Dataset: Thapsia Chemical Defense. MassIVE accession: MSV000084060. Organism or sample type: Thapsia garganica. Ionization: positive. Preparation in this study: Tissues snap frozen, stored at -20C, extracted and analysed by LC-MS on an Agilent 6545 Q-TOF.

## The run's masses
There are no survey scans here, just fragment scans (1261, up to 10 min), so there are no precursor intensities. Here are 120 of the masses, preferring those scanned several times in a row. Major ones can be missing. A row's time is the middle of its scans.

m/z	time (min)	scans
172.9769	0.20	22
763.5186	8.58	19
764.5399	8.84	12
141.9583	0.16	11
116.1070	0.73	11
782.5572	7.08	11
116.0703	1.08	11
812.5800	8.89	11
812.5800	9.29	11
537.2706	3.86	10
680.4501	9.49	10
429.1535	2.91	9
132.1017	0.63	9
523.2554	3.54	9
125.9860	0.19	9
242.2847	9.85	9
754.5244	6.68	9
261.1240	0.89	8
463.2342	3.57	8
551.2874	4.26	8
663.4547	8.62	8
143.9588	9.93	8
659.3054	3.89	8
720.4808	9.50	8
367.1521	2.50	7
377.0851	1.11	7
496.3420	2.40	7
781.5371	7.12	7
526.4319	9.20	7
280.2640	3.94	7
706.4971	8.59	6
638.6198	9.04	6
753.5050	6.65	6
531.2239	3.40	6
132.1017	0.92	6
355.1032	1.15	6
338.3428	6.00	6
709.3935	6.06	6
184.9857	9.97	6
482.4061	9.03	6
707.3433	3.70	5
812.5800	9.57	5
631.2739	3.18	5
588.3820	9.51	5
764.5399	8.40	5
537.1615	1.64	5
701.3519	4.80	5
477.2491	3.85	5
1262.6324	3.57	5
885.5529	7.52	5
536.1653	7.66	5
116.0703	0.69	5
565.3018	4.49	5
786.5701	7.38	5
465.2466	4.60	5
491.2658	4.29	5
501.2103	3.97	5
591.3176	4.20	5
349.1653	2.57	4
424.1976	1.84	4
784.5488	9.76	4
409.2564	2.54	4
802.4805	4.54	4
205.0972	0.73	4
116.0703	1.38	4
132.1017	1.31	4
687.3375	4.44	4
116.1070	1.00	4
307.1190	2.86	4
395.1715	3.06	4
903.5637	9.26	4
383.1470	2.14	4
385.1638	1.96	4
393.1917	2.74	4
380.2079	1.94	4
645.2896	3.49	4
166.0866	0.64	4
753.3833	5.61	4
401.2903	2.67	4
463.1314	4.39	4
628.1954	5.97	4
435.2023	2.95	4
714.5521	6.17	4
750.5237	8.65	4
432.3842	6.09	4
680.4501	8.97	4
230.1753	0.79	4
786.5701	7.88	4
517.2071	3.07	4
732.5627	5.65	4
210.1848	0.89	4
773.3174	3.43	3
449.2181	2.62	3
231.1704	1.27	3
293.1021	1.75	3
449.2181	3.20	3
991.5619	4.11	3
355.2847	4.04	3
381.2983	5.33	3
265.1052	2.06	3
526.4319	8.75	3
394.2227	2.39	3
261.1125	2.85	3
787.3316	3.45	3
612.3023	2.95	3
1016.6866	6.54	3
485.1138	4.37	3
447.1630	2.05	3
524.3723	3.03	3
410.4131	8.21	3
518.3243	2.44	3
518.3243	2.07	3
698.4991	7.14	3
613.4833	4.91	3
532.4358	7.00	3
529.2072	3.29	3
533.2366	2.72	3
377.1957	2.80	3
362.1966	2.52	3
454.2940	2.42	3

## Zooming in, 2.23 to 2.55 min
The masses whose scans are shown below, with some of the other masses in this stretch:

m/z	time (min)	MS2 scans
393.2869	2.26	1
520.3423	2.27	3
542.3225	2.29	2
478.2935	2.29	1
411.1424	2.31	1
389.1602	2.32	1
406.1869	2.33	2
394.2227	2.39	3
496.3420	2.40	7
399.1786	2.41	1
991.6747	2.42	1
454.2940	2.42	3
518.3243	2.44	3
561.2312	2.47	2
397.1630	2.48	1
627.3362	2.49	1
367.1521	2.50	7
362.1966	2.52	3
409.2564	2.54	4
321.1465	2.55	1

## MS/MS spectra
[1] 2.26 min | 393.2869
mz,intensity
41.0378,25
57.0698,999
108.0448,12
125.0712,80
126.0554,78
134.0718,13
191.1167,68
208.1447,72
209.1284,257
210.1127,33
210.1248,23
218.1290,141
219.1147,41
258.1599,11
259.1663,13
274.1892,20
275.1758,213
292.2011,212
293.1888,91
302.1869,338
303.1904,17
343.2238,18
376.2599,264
[M+NH4]+ of C21H33N3O3, probably CC(C)(C)C(=O)Nc1cc(NC(=O)C(C)(C)C)cc(NC(=O)C(C)(C)C)c1.
Possible structures for C21H33N3O3 [M+NH4]+ (probability):
  CC(C)(C)C(=O)Nc1cc(NC(=O)C(C)(C)C)cc(NC(=O)C(C)(C)C)c1 71%
  CC(C)(C)C(=O)Nc1cccc(NC(=O)C(C)(C)C)c1NC(=O)C(C)(C)C 4%
  other 25%
Peaks:
  57.0698 C4H9+
  125.0712 C6H9N2O+
  126.0554 C6H8NO2+
  191.1167 C11H15N2O+
  208.1447 C11H18N3O+
  209.1284 C11H17N2O2+
  218.1290 C12H16N3O+
  275.1758 C16H23N2O2+
  292.2011 C16H26N3O2+
  302.1869 C19H26O3+•
  376.2599 C21H34N3O3+ loss of NH3

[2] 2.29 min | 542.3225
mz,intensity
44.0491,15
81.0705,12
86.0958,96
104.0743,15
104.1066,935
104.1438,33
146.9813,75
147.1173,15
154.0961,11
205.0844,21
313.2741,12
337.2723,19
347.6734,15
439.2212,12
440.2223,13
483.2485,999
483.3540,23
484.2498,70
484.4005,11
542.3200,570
Likely formula C26H50NO7P ([M+Na]+, ion C26H50NNaO7P+).
Peaks:
  86.0958 C5H12N+
  104.1066 C5H14NO+
  146.9813 C2H5NaO4P+
  483.2485 C23H41NaO7P+ loss of C3H9N
  542.3200 precursor

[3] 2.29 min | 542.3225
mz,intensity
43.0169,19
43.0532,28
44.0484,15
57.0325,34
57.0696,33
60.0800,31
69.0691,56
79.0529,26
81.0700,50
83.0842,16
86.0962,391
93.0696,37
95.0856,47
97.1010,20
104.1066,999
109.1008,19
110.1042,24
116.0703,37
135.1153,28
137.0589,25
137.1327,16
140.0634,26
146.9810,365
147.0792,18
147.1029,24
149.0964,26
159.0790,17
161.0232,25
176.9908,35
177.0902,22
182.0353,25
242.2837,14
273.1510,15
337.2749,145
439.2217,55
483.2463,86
Tentative composition C26H50NNaO7P+.
Peaks:
  69.0691 C5H9+
  81.0700 C6H9+
  86.0962 C5H12N+
  95.0856 C7H11+
  104.1066 C5H14NO+
  146.9810 C2H5NaO4P+
  337.2749 C21H37O3+
  439.2217 C21H37NaO6P+
  483.2463 C23H41NaO7P+ loss of C3H9N

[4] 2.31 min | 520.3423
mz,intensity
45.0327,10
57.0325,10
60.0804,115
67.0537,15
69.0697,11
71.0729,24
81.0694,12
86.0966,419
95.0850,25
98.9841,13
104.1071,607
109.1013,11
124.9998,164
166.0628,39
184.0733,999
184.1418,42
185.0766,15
Comes out with scan 2, and together they fit one molecule, C26H50NO7P, as [M+Na]+ there and [M+H]+ here. LPC 18:2, C26H50NO7P, [M+H]+; lysophosphatidylcholine by its class-specific fragments.
Peaks:
  60.0804 C3H10N+
  86.0966 C5H12N+
  104.1071 C5H14NO+
  124.9998 C2H6O4P+
  184.0733 C5H15NO4P+

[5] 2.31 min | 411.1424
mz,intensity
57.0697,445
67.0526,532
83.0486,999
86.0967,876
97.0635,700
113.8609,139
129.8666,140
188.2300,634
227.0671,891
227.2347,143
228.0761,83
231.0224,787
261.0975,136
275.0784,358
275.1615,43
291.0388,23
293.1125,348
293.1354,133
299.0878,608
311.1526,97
Fragments with one fitting formula: 86.0967 C5H12N+, 57.0697 C4H9+.

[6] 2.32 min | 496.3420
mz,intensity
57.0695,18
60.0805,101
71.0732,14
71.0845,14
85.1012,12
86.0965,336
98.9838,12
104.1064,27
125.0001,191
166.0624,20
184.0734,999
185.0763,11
LPC 16:0, C24H50NO7P, [M+H]+; lysophosphatidylcholine by its class-specific fragments.
Peaks:
  60.0805 C3H10N+
  86.0965 C5H12N+
  125.0001 C2H6O4P+
  184.0734 C5H15NO4P+

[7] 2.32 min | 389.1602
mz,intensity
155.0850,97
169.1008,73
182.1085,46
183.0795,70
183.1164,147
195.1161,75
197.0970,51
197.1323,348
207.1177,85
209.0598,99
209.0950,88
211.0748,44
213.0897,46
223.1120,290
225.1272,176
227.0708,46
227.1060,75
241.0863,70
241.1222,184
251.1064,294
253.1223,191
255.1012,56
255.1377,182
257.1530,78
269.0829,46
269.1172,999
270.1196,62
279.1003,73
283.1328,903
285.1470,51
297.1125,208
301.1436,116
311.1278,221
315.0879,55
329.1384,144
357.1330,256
Likely calcium adduct ion: CaC18H27N3O4+.

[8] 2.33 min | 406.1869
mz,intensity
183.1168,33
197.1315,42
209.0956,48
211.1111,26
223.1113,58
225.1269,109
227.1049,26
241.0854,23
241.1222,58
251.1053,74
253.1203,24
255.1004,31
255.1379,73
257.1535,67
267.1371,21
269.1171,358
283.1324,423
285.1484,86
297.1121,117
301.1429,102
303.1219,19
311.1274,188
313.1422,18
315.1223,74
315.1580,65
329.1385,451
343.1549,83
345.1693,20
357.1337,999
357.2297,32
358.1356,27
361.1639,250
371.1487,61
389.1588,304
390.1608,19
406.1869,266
Tentative composition C21H28NO7+.
Possible structures for C21H24O7 [M+NH4]+ (probability):
  Basiliolide B, C=CC1(C)CCC2C(C)(C(=O)OC)C3C=C4C=C(OC)OC(=O)C1C42OC3=O 29%
  COC(=O)C1C2C3(CCC(OC(C)=O)C2(C)C(=O)O3)C2=CCC3CC21CC3=O 13%
  other 58%
Peaks:
  197.1315 C15H17+
  209.0956 C15H13O+
  223.1113 C16H15O+
  225.1269 C16H17O+
  241.1222 C16H17O2+
  255.1379 C17H19O2+
  257.1535 C17H21O2+
  269.1171 C17H17O3+
  283.1324 C18H19O3+
  285.1484 C18H21O3+
  297.1121 C18H17O4+
  301.1429 C18H21O4+
  311.1274 C19H19O4+
  315.1223 C18H19O5+ loss of C3H9NO2
  315.1580 C19H23O4+ loss of C2H5NO3
  329.1385 C19H21O5+ loss of C2H7NO2
  343.1549 C20H23O5+ loss of CH5NO2
  357.1337 C20H21O6+
  361.1639 C20H25O6+ loss of CH3NO
  371.1487 C21H23O6+ loss of H2O + NH3
  389.1588 C21H25O7+ loss of NH3
  406.1869 precursor

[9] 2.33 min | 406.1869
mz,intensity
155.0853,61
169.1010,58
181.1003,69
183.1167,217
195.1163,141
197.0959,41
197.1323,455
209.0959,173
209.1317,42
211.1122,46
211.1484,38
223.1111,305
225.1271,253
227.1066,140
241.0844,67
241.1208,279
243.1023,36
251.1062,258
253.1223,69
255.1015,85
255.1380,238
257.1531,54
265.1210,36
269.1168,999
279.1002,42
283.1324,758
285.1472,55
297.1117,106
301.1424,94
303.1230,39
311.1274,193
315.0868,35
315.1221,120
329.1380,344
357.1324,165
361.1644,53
Likely calcium adduct ion: CaC17H34O8+.

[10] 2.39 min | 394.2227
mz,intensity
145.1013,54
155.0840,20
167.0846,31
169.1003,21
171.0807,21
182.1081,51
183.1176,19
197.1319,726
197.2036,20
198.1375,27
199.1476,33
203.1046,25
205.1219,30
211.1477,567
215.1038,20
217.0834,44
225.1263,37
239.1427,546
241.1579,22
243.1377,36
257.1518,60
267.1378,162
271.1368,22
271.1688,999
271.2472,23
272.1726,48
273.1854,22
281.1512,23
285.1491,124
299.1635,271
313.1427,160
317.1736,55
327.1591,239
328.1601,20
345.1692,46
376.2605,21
Likely formula C21H28O6 ([M+NH4]+, ion C21H32NO6+). This scan alone may not settle the call.
Peaks:
  145.1013 C11H13+
  197.1319 C15H17+
  211.1477 C16H19+
  257.1518 C17H21O2+
  267.1378 C18H19O2+
  271.1688 C18H23O2+
  285.1491 C18H21O3+
  299.1635 C19H23O3+
  313.1427 C19H21O4+
  317.1736 C19H25O4+ loss of C2H7NO2
  327.1591 C20H23O4+
  345.1692 C20H25O5+

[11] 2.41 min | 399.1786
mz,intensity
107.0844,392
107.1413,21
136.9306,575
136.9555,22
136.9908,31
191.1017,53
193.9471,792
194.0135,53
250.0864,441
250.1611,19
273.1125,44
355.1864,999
Comes out with scan 10, and together they fit one molecule, C21H28O6, as [M+NH4]+ there and [M+Na]+ here. That would make the ion C21H28NaO6+.

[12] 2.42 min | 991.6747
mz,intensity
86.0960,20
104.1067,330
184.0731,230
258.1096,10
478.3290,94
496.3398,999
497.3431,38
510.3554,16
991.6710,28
Appears at about the same time as scan 6, and together they fit one molecule, C24H50NO7P, as [M+H]+ there and [2M+H]+ here. That would make the ion C48H101N2O14P2+.
Peaks:
  104.1067 C5H14NO+
  184.0731 C5H15NO4P+
  991.6710 precursor

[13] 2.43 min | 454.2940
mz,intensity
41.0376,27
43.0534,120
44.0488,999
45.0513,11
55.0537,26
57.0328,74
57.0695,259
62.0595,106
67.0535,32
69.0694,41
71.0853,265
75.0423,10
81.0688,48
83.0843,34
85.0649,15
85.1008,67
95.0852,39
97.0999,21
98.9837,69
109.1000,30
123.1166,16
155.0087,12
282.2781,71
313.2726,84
A weak lead: LPE 16:0, C21H44NO7P, [M+H]+.
Peaks:
  43.0534 C3H7+
  44.0488 C2H6N+
  57.0328 C3H5O+
  57.0695 C4H9+
  62.0595 C2H8NO+
  69.0694 C5H9+
  71.0853 C5H11+
  81.0688 C6H9+
  85.1008 C6H13+
  98.9837 H4O4P+
  282.2781 C18H36NO+
  313.2726 C19H37O3+

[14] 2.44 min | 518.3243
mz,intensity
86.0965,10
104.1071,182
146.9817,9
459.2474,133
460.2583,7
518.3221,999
Comes out with scan 6, and the two masses fit one molecule, C24H50NO7P, as [M+H]+ there and [M+Na]+ here. Probably LPC 16:0, C24H50NO7P, as [M+Na]+.
Peaks:
  86.0965 C5H12N+
  104.1071 C5H14NO+
  146.9817 C2H5NaO4P+
  459.2474 C21H41NaO7P+ loss of C3H9N
  518.3221 precursor

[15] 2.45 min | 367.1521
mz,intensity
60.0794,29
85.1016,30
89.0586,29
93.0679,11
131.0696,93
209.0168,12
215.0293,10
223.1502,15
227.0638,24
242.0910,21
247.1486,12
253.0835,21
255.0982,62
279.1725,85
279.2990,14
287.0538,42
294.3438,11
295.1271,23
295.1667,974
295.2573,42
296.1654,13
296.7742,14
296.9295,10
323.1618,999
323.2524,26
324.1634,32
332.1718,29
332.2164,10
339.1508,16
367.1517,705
Tentative composition C20H24NaO5+.
Peaks:
  131.0696 C6H11O3+
  255.0982 C14H16NaO3+
  323.1618 C19H24NaO3+ loss of CO2
  367.1517 precursor

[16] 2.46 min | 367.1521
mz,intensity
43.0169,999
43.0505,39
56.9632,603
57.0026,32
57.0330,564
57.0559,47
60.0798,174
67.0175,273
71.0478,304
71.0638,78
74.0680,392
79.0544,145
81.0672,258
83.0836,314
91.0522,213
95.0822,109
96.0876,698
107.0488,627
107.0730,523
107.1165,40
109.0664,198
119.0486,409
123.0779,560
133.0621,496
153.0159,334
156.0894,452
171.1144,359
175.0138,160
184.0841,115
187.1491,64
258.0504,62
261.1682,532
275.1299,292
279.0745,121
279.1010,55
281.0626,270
[M+Na]+ of C20H24O5; best candidate, uncertain: Terbufibrol, CC(C)(C)c1ccc(OCC(O)COc2ccc(C(=O)O)cc2)cc1.
Possible structures for C20H24O5 [M+Na]+ (probability):
  Terbufibrol, CC(C)(C)c1ccc(OCC(O)COc2ccc(C(=O)O)cc2)cc1 51%
  (4-methoxyphenyl) 4-(6-hydroxyhexoxy)benzoate, COc1ccc(OC(=O)c2ccc(OCCCCCCO)cc2)cc1 5%
  other 44%
Peaks:
  43.0169 C2H3O+
  57.0330 C3H5O+
  67.0175 C4H3O+
  71.0478 C4H7O+
  79.0544 C6H7+
  107.0488 C7H7O+
  119.0486 C8H7O+
  123.0779 C6H12NaO+
  133.0621 C7H10NaO+
  153.0159 C5H6NaO4+
  187.1491 C14H19+
  279.1010 C18H15O3+

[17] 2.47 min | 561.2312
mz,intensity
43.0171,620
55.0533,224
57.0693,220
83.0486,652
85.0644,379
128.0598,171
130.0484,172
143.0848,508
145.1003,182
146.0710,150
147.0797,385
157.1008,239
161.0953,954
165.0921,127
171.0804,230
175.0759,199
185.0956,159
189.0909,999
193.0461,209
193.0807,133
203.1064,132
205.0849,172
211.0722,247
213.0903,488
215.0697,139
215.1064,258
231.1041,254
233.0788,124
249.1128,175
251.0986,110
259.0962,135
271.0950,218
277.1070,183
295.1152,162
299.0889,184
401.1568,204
Tentative composition C29H37O11+. This scan alone may not settle the call.
Peaks:
  43.0171 C2H3O+
  55.0533 C4H7+
  57.0693 C4H9+
  83.0486 C5H7O+
  85.0644 C5H9O+
  143.0848 C11H11+
  145.1003 C11H13+
  147.0797 C10H11O+
  157.1008 C12H13+
  161.0953 C11H13O+
  171.0804 C12H11O+
  175.0759 C11H11O2+
  185.0956 C13H13O+
  189.0909 C12H13O2+
  203.1064 C13H15O2+
  205.0849 C12H13O3+
  213.0903 C14H13O2+
  215.0697 C13H11O3+
  215.1064 C14H15O2+
  233.0788 C13H13O4+
  249.1128 C14H17O4+
  259.0962 C15H15O4+
  271.0950 C16H15O4+
  277.1070 C15H17O5+
  295.1152 C15H19O6+
  299.0889 C17H15O5+
  401.1568 C22H25O7+

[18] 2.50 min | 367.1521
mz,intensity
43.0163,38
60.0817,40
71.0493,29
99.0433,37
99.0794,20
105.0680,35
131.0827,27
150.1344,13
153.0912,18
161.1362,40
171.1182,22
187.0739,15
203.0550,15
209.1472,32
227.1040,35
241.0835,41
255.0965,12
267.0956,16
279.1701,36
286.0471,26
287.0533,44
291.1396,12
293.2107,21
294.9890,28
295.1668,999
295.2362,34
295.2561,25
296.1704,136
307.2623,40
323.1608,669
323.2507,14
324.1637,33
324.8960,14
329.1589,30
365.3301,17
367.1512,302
Tentative composition C20H24NaO5+.
Peaks:
  241.0835 C13H14NaO3+
  323.1608 C19H24NaO3+ loss of CO2
  367.1512 precursor

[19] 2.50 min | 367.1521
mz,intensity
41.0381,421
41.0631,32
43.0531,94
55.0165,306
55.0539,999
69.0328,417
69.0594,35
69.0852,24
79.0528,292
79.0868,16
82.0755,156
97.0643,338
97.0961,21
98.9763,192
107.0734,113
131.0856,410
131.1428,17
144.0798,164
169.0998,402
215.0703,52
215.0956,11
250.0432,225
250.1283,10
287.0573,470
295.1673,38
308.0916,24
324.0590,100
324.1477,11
Tentative composition C20H24NaO5+.
Peaks:
  41.0381 C3H5+
  43.0531 C3H7+
  55.0165 CH4NaO+
  55.0539 C4H7+
  69.0328 C4H5O+
  97.0643 C6H9O+
  131.0856 C10H11+
  169.0998 C13H13+
  215.0703 C13H11O3+

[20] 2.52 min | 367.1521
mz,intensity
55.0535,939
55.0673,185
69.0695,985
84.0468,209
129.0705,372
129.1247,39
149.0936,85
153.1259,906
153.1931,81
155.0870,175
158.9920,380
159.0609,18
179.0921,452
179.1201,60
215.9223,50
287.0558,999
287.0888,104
Tentative composition C20H24NaO5+. This scan alone may not settle the call.
Peaks:
  55.0535 C4H7+
  69.0695 C5H9+
  129.0705 C10H9+
  149.0936 C8H14NaO+
  153.1259 C10H17O+
  179.0921 C7H15O5+

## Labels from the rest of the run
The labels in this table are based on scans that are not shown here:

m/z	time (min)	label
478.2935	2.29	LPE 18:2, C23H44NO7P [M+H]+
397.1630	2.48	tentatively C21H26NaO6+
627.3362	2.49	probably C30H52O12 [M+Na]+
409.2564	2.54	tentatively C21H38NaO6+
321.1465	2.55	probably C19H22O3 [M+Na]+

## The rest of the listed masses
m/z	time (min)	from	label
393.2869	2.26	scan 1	likely CC(C)(C)C(=O)Nc1cc(NC(=O)C(C)(C)C)cc(NC(=O)C(C)(C)C)c1, C21H33N3O3 [M+NH4]+, usually a lab contaminant
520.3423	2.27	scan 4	LPC 18:2, C26H50NO7P [M+H]+
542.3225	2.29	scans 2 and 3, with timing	probably [M+Na]+ of the molecule that gives 520.3423 (LPC 18:2)
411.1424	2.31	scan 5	unknown
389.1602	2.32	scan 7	probably a calcium adduct ion
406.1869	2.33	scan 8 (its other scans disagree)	tentatively C21H28NO7+
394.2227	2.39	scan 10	probably C21H28O6 [M+NH4]+
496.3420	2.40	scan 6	LPC 16:0, C24H50NO7P [M+H]+
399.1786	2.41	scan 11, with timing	probably [M+Na]+ of the molecule that gives 394.2227 (C21H28O6)
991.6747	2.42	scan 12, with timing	probably [2M+H]+ of the molecule that gives 496.3420 (LPC 16:0)
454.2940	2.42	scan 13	tentatively LPE 16:0, C21H44NO7P [M+H]+
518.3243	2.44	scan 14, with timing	probably [M+Na]+ of the molecule that gives 496.3420 (LPC 16:0)
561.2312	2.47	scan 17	tentatively C29H37O11+
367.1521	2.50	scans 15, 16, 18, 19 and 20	tentatively Terbufibrol, C20H24O5 [M+Na]+
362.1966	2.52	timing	probably [M+NH4]+ of the molecule that gives 367.1521 (tentatively Terbufibrol)

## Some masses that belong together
- At 2.27 min, 2 masses probably come from one molecule, LPC 18:2 (C26H50NO7P): 520.3423 [M+H]+ and 542.3225 [M+Na]+.
- At 2.39 min, 2 masses probably come from one molecule, C21H28O6: 394.2227 [M+NH4]+ and 399.1786 [M+Na]+.
- At 2.40 min, 3 masses probably come from one molecule, LPC 16:0 (C24H50NO7P): 496.3420 [M+H]+, 518.3243 [M+Na]+ and 991.6747 [2M+H]+.
- At 2.50 min, 2 masses probably come from one molecule, tentatively Terbufibrol (C20H24O5): 367.1521 [M+Na]+ and 362.1966 [M+NH4]+.